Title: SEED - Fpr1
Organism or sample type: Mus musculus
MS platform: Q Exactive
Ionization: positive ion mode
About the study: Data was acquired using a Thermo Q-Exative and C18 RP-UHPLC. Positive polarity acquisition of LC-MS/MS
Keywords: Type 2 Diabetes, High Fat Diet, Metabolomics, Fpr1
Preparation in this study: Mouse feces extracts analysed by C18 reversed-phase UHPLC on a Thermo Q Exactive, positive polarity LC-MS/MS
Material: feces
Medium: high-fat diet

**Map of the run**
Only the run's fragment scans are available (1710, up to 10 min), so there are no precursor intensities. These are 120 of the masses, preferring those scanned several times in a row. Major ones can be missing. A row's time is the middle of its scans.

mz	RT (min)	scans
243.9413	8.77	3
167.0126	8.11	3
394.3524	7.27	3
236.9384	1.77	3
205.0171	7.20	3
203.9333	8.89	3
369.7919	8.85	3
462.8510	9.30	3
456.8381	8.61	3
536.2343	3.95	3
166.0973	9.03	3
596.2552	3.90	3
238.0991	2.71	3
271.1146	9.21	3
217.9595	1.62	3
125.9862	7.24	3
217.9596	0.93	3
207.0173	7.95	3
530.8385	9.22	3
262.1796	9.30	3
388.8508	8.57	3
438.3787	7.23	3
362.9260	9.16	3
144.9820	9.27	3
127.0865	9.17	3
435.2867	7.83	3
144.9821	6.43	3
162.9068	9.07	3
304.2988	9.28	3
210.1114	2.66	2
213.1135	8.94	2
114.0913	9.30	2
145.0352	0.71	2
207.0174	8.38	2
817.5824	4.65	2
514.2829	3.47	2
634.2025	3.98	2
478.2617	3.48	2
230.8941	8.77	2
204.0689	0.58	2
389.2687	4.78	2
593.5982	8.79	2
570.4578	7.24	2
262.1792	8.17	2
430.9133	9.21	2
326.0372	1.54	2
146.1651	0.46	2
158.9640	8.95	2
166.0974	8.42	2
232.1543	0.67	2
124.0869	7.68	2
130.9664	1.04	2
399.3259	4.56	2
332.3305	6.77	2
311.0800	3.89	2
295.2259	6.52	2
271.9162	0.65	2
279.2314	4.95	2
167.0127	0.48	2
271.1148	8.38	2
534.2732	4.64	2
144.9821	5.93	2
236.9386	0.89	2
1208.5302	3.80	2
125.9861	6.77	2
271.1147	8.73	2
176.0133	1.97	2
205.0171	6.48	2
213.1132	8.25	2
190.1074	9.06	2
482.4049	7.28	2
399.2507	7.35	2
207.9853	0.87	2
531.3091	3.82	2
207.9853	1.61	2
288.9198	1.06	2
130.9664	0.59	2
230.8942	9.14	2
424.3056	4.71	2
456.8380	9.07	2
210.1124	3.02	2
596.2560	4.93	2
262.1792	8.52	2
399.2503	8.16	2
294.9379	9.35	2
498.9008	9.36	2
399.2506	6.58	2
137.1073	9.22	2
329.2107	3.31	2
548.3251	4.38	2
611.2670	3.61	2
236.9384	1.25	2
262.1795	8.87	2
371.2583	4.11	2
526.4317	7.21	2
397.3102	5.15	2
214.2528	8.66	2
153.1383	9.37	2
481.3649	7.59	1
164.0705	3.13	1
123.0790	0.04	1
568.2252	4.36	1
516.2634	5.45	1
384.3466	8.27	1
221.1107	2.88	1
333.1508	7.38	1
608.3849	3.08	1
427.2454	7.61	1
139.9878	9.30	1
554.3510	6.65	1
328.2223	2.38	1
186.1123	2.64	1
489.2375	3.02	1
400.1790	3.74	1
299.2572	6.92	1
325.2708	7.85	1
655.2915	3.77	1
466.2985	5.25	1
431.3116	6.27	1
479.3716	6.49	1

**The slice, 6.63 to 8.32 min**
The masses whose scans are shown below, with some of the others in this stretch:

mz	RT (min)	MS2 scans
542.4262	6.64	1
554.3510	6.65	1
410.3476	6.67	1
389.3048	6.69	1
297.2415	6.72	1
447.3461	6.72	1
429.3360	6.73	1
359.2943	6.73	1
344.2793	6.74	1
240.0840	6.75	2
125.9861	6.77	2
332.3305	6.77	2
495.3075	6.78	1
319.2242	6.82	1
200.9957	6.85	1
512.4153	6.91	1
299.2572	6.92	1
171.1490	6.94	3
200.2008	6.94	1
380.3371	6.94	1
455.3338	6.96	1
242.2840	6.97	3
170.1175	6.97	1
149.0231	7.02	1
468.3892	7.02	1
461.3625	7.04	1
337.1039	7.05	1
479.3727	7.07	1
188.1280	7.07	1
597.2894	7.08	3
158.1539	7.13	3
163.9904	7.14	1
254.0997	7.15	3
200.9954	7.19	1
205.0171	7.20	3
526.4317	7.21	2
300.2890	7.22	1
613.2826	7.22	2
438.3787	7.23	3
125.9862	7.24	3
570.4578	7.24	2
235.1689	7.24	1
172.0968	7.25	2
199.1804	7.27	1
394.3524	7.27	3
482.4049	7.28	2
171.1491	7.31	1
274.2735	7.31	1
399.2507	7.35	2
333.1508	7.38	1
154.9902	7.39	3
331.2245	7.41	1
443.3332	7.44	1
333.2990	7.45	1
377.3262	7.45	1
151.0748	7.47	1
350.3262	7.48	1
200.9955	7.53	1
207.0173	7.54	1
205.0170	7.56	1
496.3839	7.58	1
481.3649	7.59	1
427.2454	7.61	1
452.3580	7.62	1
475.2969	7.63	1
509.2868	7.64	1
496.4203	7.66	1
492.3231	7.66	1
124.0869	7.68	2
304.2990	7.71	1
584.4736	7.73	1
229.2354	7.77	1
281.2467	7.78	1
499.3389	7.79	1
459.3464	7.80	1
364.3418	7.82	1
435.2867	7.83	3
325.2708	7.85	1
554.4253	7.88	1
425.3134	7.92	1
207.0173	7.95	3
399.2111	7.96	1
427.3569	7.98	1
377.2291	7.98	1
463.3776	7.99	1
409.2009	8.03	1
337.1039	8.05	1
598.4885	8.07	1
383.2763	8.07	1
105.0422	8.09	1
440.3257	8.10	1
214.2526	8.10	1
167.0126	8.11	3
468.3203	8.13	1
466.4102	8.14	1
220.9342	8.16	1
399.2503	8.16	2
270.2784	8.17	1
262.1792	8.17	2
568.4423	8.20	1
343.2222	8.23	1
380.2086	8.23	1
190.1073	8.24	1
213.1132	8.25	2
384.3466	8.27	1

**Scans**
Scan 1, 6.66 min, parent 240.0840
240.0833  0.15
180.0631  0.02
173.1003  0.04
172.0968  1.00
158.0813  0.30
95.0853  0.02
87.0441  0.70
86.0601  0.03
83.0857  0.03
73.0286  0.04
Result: Ion formula probably C9H15NNaO5+. This ion alone may not settle the call. Estimated probability 0.67.

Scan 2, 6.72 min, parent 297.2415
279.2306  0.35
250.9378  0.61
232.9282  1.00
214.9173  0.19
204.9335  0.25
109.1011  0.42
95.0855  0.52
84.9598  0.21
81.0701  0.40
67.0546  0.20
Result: Neutral losses: H2O to 279.2306. Ion formula C18H33O3+; adduct and structure open. Much of the strong signal is not assigned to this ion.

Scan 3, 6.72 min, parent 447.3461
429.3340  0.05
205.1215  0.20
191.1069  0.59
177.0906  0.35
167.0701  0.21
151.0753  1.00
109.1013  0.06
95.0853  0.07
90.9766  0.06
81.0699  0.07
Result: Ion formula C28H47O4+; adduct and structure open. Estimated probability 1.00.

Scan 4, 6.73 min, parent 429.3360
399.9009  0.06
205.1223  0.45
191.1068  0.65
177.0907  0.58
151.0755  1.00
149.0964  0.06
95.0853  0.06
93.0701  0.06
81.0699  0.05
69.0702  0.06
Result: Ion formula C28H45O3+; adduct and structure open. Estimated probability 0.99. Likely class: Prenol lipids.

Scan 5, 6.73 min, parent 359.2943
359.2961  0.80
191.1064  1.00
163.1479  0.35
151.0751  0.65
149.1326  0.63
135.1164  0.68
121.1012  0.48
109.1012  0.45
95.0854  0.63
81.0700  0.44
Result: Ion formula C24H39O2+; adduct and structure open. Estimated probability 1.00. Likely class: Steroids and steroid derivatives.

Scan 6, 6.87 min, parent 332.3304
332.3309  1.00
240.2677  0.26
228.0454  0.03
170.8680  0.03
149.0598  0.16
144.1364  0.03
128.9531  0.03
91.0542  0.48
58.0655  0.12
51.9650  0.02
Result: Likely Benzyl-dimethyl-tetradecylammonium, CCCCCCCCCCCCCC[N+](C)(C)Cc1ccccc1 or a close isomer (C23H42N, [M]+). Estimated probability 0.75. Likely class: Benzene and substituted derivatives.

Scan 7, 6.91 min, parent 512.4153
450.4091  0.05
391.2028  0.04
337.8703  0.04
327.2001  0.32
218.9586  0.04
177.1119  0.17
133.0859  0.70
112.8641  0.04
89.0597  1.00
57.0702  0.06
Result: Likely formula C26H54O8 ([M+NH4]+, ion C26H58NO8+). Estimated probability 0.96. Likely class: Organooxygen compounds.

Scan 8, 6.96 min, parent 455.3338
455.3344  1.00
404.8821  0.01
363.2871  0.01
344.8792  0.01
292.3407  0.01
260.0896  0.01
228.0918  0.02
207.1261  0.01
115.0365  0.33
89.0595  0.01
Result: Likely formula C24H48O6 ([M+Na]+, ion C24H48NaO6+). Estimated probability 0.97.

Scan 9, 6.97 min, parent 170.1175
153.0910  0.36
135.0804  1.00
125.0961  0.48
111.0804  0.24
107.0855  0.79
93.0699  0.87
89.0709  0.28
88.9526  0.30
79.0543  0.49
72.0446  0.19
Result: Ion formula C9H16NO2+; adduct and structure open. Estimated probability 1.00.

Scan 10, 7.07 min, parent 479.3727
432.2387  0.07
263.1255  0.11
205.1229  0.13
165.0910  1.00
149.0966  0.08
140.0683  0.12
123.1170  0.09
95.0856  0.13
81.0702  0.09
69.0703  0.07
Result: Likely formula C29H50O5 ([M+H]+, ion C29H51O5+). Estimated probability 0.93. Likely class: Prenol lipids.
Candidates for C29H50O5 [M+H]+, with the chance of each: Cc1c(C)c2c(c(C)c1O)CCC(C)(CCCC(C)CCCC(C)(O)CCC(O)C(C)(C)O)O2: 49%; CCC(O)C(O)CCC(C)(O)CCCC(C)CCCC1(C)CCc2c(C)c(O)c(C)c(C)c2O1: 9%; Cc1c(C)c2c(c(C)c1O)CCC(C)(CCCC(CO)CCCC(CO)CCCC(C)CO)O2: 7%; other: 35%

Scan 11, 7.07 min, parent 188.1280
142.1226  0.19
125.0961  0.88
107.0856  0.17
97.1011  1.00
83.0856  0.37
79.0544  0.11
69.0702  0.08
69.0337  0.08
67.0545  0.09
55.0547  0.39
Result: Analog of Azelaic acid (O=C(O)CCCCCCCC(=O)O); mass difference -0.9840, +HN -O. Likely C9H17NO3, observed as [M+H]+. Probably O replaced by NH (such as acid to amide); the site is not known. The formula is firmer than the structure.

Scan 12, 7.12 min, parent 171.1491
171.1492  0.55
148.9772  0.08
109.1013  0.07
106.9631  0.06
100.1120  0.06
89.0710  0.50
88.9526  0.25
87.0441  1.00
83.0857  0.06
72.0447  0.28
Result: Likely formula C9H18N2O ([M+H]+, ion C9H19N2O+).

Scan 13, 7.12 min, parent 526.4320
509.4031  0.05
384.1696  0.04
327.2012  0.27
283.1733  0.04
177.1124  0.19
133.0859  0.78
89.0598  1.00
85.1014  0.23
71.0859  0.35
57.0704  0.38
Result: Likely CCCCCCCCCCCCCOCCOCCOCCOCCOCCOCCOCCO or a close isomer (C27H56O8, [M+NH4]+). Estimated probability 0.70. Likely class: Organooxygen compounds.

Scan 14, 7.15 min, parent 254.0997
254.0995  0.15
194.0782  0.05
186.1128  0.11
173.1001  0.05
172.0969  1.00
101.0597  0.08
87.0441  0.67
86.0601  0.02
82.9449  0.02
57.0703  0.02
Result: Tentatively 2-[acetyl(2-acetyloxyethyl)amino]ethyl acetate, CC(=O)OCCN(CCOC(C)=O)C(C)=O (C10H17NO5, [M+Na]+). Estimated probability 0.65.
Candidates for C10H17NO5 [M+Na]+, with the chance of each: 2-[acetyl(2-acetyloxyethyl)amino]ethyl acetate, CC(=O)OCCN(CCOC(C)=O)C(C)=O: 65%; other: 35%

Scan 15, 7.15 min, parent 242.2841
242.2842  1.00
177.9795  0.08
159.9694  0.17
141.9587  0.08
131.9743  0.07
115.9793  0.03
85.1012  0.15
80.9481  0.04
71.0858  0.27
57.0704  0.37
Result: Ion formula C16H36N+; adduct and structure open. Estimated probability 0.96. Likely class: Organonitrogen compounds. A better scan would help confirm this.

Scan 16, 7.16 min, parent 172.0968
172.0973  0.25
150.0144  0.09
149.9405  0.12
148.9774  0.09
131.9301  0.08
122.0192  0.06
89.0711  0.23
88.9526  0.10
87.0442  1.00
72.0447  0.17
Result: Ion formula probably C8H14NO3+. Estimated probability 0.72.

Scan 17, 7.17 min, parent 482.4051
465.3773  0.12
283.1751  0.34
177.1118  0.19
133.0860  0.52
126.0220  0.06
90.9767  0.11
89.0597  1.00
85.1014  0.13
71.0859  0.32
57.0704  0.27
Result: Likely formula C25H52O7 ([M+NH4]+, ion C25H56NO7+). Estimated probability 0.88. Likely class: Organooxygen compounds.
Candidates for C25H52O7 [M+NH4]+, with the chance of each: CCCCCCCCCCCCCOCCOCCOCCOCCOCCOCCO: 28%; CCCCCCCCCCCC(C)OCCOCCOCCOCCOCCOCCO (in silico): 6%; other: 66%

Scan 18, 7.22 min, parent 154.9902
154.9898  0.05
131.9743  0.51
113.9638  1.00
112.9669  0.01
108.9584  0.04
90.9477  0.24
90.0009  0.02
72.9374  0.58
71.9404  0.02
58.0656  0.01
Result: Likely inorganic or metal-containing ion. Estimated probability 0.80.

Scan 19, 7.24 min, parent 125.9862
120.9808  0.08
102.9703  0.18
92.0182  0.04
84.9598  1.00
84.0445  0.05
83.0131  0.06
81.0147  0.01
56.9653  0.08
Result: Probably not a sample metabolite as such: calcium adduct ion, CaC3H4NO2+. Estimated probability 0.65.

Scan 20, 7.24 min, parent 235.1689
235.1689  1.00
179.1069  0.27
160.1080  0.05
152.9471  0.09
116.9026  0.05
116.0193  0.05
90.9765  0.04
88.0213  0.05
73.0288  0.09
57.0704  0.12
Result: Neutral losses: C4H8 to 179.1069. Likely formula C15H22O2 ([M+H]+, ion C15H23O2+). Estimated probability 0.83.
Candidates for C15H22O2 [M+H]+, with the chance of each: 3,5-Di-tert-butylsalicylaldehyde, CC(C)(C)c1cc(C=O)c(O)c(C(C)(C)C)c1: 9%; 3,5-Ditert-butyl-4-hydroxybenzaldehyde, CC(C)(C)c1cc(C=O)cc(C(C)(C)C)c1O: 7%; 6-tert-butyl-2,2,4-trimethyl-3H-1-benzofuran-5-ol, Cc1c(O)c(C(C)(C)C)cc2c1CC(C)(C)O2: 3%; other: 81%

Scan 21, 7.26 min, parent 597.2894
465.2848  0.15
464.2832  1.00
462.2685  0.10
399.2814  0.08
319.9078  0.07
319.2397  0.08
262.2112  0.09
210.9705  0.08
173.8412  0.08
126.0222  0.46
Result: Ion formula probably C26H49N2O9S2+. A better scan would help confirm this.

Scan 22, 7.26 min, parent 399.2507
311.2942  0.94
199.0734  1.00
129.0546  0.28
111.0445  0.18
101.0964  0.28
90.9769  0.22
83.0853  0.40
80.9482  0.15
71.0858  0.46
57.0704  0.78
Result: [M+H]+ of C18H39O7P, probably Tri(butoxyethyl)phosphate, CCCCOCCOP(=O)(OCCOCCCC)OCCOCCCC. Estimated probability 0.76.
Candidates for C18H39O7P [M+H]+, with the chance of each: Tri(butoxyethyl)phosphate, CCCCOCCOP(=O)(OCCOCCCC)OCCOCCCC: 76%; other: 24%

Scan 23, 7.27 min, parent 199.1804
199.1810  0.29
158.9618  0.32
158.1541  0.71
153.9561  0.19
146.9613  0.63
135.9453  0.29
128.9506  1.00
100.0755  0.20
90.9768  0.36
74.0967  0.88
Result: Ion formula probably C11H23N2O+. Much of the strong signal is not assigned to this ion.

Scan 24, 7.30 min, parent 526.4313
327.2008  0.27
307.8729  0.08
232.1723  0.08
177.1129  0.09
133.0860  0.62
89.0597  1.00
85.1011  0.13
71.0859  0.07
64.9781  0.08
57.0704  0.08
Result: Likely formula C27H56O8 ([M+NH4]+, ion C27H60NO8+). Estimated probability 0.95. Likely class: Organooxygen compounds.
Candidates for C27H56O8 [M+NH4]+, with the chance of each: CCCCCCCCCCCCCOCCOCCOCCOCCOCCOCCOCCO: 19%; CCCCCCCCCCCC(C)OCCOCCOCCOCCOCCOCCOCCO (in silico): 10%; other: 71%

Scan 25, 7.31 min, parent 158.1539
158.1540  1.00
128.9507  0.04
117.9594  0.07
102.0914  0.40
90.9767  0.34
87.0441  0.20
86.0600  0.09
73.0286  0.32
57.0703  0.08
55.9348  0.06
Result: Neutral losses: C4H8 to 102.0914. Ion formula probably C9H20NO+.

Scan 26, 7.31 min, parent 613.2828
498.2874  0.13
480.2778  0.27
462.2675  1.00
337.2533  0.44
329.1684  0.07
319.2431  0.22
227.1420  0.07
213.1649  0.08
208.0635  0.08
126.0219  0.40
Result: Ion formula C26H49N2O10S2+; adduct and structure open.

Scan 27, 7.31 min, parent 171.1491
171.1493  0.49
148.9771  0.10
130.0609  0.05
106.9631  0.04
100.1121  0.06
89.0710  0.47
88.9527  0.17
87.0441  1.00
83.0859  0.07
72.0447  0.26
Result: Likely formula C9H18N2O ([M+H]+, ion C9H19N2O+).

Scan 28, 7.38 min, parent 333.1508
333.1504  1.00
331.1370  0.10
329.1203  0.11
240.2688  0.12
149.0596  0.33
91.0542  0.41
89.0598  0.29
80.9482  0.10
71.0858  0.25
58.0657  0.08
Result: Small ions: 91.0542 C7H7+, 89.0598 C4H9O2+, 71.0858 C5H11+. Often a marker: 91.0542 (benzyl or tropylium), 89.0598 (polyethylene glycol unit); isomers are possible.

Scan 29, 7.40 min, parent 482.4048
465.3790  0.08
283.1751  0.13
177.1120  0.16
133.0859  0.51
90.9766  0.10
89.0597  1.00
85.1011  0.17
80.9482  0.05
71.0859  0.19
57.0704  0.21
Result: Likely formula C25H52O7 ([M+NH4]+, ion C25H56NO7+). Estimated probability 0.97.

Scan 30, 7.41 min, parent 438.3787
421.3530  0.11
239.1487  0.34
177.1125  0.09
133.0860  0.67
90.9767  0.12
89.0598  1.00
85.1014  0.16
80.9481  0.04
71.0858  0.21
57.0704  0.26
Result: Likely formula C23H48O6 ([M+NH4]+, ion C23H52NO6+). Estimated probability 0.91.

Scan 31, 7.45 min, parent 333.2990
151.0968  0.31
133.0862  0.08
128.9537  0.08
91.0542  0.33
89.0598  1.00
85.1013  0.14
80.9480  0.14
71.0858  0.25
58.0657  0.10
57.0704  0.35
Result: [M+H]+ of C19H40O4; a weak lead is 2-[2-(2-tridecoxyethoxy)ethoxy]ethanol, CCCCCCCCCCCCCOCCOCCOCCO or something close to it. Estimated probability 0.55. Likely class: Organooxygen compounds.

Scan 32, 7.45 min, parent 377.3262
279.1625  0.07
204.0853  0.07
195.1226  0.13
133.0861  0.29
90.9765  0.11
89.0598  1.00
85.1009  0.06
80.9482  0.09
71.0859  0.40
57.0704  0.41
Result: Ion formula C21H45O5+; adduct and structure open. Estimated probability 1.00. Likely class: Organooxygen compounds.

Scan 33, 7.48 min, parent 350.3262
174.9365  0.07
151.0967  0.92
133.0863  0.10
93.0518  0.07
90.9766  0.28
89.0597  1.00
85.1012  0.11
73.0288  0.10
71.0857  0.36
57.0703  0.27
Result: Elutes with scan 31, and the two masses fit one molecule, C19H40O4, as [M+H]+ there and [M+NH4]+ here. That would make the ion C19H44NO4+.
Candidates for C19H40O4 [M+NH4]+, with the chance of each: 2-[2-(2-tridecoxyethoxy)ethoxy]ethanol, CCCCCCCCCCCCCOCCOCCOCCO: 50%; 2-[2-(2-tridecan-2-yloxyethoxy)ethoxy]ethanol, CCCCCCCCCCCC(C)OCCOCCOCCO: 9%; other: 41%

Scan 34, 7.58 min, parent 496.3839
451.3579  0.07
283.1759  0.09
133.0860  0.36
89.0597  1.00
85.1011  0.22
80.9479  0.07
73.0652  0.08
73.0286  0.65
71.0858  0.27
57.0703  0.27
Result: Likely formula C25H50O8 ([M+NH4]+, ion C25H54NO8+). Estimated probability 0.92. Likely class: Carboxylic acids and derivatives.
Candidates for C25H50O8 [M+NH4]+, with the chance of each: CCCCCCCCCCCCOCCOCCOCCOCCOCCOCCOC=O (in silico): 18%; other: 82%

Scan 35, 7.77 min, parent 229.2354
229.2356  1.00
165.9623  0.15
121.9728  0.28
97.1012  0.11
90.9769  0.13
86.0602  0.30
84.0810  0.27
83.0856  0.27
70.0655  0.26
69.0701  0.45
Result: Likely formula C14H29NO ([M+H]+, ion C14H30NO+). The selected precursor is its M+1 isotope peak. Estimated probability 0.78.

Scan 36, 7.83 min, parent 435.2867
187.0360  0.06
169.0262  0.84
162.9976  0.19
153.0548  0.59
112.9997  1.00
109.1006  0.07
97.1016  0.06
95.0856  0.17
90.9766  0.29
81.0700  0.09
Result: Likely formula C22H43O6P ([M+H]+, ion C22H44O6P+). Estimated probability 0.92.
Candidates for C22H43O6P [M+H]+, with the chance of each: CCCCCCCCC=CCCCCCCC=COCC(O)COP(=O)(O)OC (in silico): 15%; other: 85%

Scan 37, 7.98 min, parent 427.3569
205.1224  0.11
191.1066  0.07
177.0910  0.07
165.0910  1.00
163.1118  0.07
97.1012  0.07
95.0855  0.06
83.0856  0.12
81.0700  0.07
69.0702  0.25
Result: Ion formula C29H47O2+; adduct and structure open. Estimated probability 0.99. Likely class: Prenol lipids.

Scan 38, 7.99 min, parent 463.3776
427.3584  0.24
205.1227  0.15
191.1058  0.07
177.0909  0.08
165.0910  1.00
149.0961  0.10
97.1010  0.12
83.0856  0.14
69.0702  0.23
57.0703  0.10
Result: [M+H]+ of C29H50O4; a weak lead is Cc1c(C)c2c(c(C)c1O)CCC(C)(CCCC(C)CCCC(C)(O)CCCC(C)(C)O)O2 or something close to it. Estimated probability 0.51. Likely class: Prenol lipids.
Candidates for C29H50O4 [M+H]+, with the chance of each: Cc1c(C)c2c(c(C)c1O)CCC(C)(CCCC(C)CCCC(C)(O)CCCC(C)(C)O)O2: 15%; Cc1c(C)c2c(c(C)c1O)CCC(C)(CCCC(C)CC(O)CC(C)CCCC(C)(C)O)O2: 5%; other: 80%

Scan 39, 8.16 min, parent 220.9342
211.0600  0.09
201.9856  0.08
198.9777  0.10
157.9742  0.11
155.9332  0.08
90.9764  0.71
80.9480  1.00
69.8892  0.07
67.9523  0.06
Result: Likely inorganic or metal-containing ion. Estimated probability 0.80.

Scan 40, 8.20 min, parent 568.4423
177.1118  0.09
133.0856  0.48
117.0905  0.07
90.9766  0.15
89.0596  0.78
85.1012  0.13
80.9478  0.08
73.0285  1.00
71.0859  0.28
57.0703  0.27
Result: Likely formula C29H58O9 ([M+NH4]+, ion C29H62NO9+). Estimated probability 0.97. Likely class: Carboxylic acids and derivatives.

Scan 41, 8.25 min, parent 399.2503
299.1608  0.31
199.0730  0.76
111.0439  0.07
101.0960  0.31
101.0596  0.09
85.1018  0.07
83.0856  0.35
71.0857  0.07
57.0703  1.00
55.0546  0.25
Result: Ion formula C18H40O7P+; adduct and structure open. Estimated probability 1.00.

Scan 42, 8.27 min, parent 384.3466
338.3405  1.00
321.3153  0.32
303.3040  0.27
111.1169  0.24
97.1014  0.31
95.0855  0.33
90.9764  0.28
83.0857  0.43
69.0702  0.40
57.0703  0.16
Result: Neutral losses: CH2O2 to 338.3405. Ion formula C23H46NO3+; adduct and structure open. Estimated probability 1.00.

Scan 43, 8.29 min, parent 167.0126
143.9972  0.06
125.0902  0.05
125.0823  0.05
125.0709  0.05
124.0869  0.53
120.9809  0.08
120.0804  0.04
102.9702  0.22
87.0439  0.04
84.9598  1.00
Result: Likely inorganic or metal-containing ion. Estimated probability 0.80.

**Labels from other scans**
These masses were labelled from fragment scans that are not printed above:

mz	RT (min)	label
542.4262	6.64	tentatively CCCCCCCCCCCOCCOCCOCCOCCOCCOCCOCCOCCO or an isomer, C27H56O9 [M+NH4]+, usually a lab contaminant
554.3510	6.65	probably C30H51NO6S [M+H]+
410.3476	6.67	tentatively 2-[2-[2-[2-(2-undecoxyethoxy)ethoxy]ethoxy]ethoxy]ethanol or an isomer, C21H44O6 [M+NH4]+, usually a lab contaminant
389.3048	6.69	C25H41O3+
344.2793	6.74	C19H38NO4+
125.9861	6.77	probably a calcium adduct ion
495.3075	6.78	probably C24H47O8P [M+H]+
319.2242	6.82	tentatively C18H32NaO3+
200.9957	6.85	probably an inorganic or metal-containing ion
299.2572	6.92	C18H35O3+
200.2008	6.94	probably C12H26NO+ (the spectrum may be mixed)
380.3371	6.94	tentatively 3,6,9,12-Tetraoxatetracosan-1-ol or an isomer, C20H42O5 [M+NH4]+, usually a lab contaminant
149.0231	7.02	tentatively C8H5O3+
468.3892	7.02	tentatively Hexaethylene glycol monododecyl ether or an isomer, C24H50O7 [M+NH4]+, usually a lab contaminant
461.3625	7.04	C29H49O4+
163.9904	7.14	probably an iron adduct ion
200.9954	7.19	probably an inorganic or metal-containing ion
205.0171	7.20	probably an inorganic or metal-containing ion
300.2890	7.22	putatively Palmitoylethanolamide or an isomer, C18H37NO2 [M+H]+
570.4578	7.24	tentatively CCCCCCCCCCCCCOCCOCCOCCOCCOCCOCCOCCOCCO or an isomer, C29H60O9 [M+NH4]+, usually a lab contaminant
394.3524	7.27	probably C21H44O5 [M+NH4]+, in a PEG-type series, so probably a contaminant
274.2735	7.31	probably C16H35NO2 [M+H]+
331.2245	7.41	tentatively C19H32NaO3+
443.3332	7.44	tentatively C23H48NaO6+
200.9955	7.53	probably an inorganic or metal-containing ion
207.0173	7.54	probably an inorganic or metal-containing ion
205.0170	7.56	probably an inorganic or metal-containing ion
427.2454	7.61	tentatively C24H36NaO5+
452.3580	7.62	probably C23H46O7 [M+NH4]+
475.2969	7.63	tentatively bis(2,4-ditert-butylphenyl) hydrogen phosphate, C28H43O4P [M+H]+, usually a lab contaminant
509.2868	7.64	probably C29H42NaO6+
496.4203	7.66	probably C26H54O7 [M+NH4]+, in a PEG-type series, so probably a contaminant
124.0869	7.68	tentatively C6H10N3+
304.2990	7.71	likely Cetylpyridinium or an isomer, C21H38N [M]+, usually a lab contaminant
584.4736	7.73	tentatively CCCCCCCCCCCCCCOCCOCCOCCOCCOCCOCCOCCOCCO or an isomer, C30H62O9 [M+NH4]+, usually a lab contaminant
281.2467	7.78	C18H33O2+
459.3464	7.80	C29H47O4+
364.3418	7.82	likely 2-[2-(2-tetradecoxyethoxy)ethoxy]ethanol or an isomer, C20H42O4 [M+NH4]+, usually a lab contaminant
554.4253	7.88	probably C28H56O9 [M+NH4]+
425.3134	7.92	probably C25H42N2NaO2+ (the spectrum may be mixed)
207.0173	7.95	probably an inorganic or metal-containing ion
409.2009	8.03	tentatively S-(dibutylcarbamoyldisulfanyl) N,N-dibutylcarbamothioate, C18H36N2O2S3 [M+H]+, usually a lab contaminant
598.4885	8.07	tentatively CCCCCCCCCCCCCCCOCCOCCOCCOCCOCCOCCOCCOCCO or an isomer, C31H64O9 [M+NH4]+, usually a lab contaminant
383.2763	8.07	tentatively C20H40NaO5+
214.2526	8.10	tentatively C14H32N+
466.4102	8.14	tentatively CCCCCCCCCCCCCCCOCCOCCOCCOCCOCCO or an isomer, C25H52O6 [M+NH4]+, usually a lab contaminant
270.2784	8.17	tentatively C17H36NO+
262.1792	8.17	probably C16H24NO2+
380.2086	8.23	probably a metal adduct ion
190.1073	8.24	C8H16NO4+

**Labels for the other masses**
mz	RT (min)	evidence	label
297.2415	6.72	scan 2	probably C18H33O3+ (the spectrum may be mixed)
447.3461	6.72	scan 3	C28H47O4+
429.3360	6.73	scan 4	C28H45O3+
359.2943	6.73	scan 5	C24H39O2+
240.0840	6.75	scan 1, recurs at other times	tentatively C9H15NNaO5+ (perhaps background, or a peak's tail)
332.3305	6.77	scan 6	likely Benzyl-dimethyl-tetradecylammonium or an isomer, C23H42N [M]+, usually a lab contaminant
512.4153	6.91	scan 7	probably C26H54O8 [M+NH4]+
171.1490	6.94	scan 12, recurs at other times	probably C9H18N2O [M+H]+ (perhaps background, or a peak's tail)
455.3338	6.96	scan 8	probably C24H48O6 [M+Na]+
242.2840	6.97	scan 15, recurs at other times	probably C16H36N+ (perhaps background, or a peak's tail)
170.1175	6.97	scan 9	C9H16NO2+
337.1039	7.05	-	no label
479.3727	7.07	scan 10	probably C29H50O5 [M+H]+
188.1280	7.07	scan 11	probably C9H17NO3 [M+H]+
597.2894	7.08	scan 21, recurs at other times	tentatively C26H49N2O9S2+ (perhaps background, or a peak's tail)
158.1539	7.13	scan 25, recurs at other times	tentatively C9H20NO+ (perhaps background, or a peak's tail)
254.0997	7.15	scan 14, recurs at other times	tentatively 2-[acetyl(2-acetyloxyethyl)amino]ethyl acetate, C10H17NO5 [M+Na]+, usually a lab contaminant (perhaps background, or a peak's tail)
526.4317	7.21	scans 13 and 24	likely CCCCCCCCCCCCCOCCOCCOCCOCCOCCOCCOCCO or an isomer, C27H56O8 [M+NH4]+, usually a lab contaminant
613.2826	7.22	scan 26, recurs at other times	probably C26H49N2O10S2+ (perhaps background, or a peak's tail)
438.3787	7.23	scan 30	probably C23H48O6 [M+NH4]+, in a PEG-type series, so probably a contaminant
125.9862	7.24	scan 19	probably a calcium adduct ion
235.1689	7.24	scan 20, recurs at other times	probably C15H22O2 [M+H]+ (perhaps background, or a peak's tail)
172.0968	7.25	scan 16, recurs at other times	tentatively C8H14NO3+ (perhaps background, or a peak's tail)
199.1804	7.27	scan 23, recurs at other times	tentatively C11H23N2O+ (the spectrum may be mixed) (perhaps background, or a peak's tail)
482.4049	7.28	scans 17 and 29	probably C25H52O7 [M+NH4]+, in a PEG-type series, so probably a contaminant
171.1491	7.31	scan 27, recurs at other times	probably C9H18N2O [M+H]+ (perhaps background, or a peak's tail)
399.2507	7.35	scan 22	likely Tri(butoxyethyl)phosphate, C18H39O7P [M+H]+, usually a lab contaminant
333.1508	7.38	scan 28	no label
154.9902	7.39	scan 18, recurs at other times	probably an inorganic or metal-containing ion (perhaps background, or a peak's tail)
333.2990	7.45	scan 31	tentatively 2-[2-(2-tridecoxyethoxy)ethoxy]ethanol or an isomer, C19H40O4 [M+H]+, usually a lab contaminant
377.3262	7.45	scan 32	C21H45O5+
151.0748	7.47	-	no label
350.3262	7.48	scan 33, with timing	probably [M+NH4]+ of the molecule that gives 333.2990 (tentatively 2-[2-(2-tridecoxyethoxy)ethoxy]ethanol or an isomer), usually a lab contaminant
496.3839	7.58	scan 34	probably C25H50O8 [M+NH4]+
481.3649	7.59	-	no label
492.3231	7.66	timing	probably [M+NH4]+ of the molecule that gives 475.2969 (C28H43O4P), usually a lab contaminant
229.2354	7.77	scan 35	perhaps an isotope peak of C14H30NO+
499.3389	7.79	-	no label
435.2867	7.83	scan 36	probably C22H43O6P [M+H]+
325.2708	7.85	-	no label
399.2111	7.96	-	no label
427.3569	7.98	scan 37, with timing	probably [M+H-2H2O]+ of the molecule that gives 463.3776 (C29H50O4)
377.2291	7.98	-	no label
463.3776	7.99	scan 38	tentatively Cc1c(C)c2c(c(C)c1O)CCC(C)(CCCC(C)CCCC(C)(O)CCCC(C)(C)O)O2 or an isomer, C29H50O4 [M+H]+
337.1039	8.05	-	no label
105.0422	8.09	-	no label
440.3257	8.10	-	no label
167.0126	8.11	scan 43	probably an inorganic or metal-containing ion
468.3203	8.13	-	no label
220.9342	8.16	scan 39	probably an inorganic or metal-containing ion
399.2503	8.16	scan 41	C18H40O7P+
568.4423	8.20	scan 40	probably C29H58O9 [M+NH4]+
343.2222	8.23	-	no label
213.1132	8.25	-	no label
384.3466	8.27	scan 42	C23H46NO3+

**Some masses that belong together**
- At 7.45 min, 2 masses probably come from one molecule, tentatively 2-[2-(2-tridecoxyethoxy)ethoxy]ethanol or an isomer (C19H40O4), usually a lab contaminant: 333.2990 [M+H]+ and 350.3262 [M+NH4]+.
- At 7.63 min, 2 masses probably come from one molecule, tentatively bis(2,4-ditert-butylphenyl) hydrogen phosphate (C28H43O4P), usually a lab contaminant: 475.2969 [M+H]+ and 492.3231 [M+NH4]+.
- At 7.99 min, 2 masses probably come from one molecule, tentatively Cc1c(C)c2c(c(C)c1O)CCC(C)(CCCC(C)CCCC(C)(O)CCCC(C)(C)O)O2 or an isomer (C29H50O4): 463.3776 [M+H]+ and 427.3569 [M+H-2H2O]+.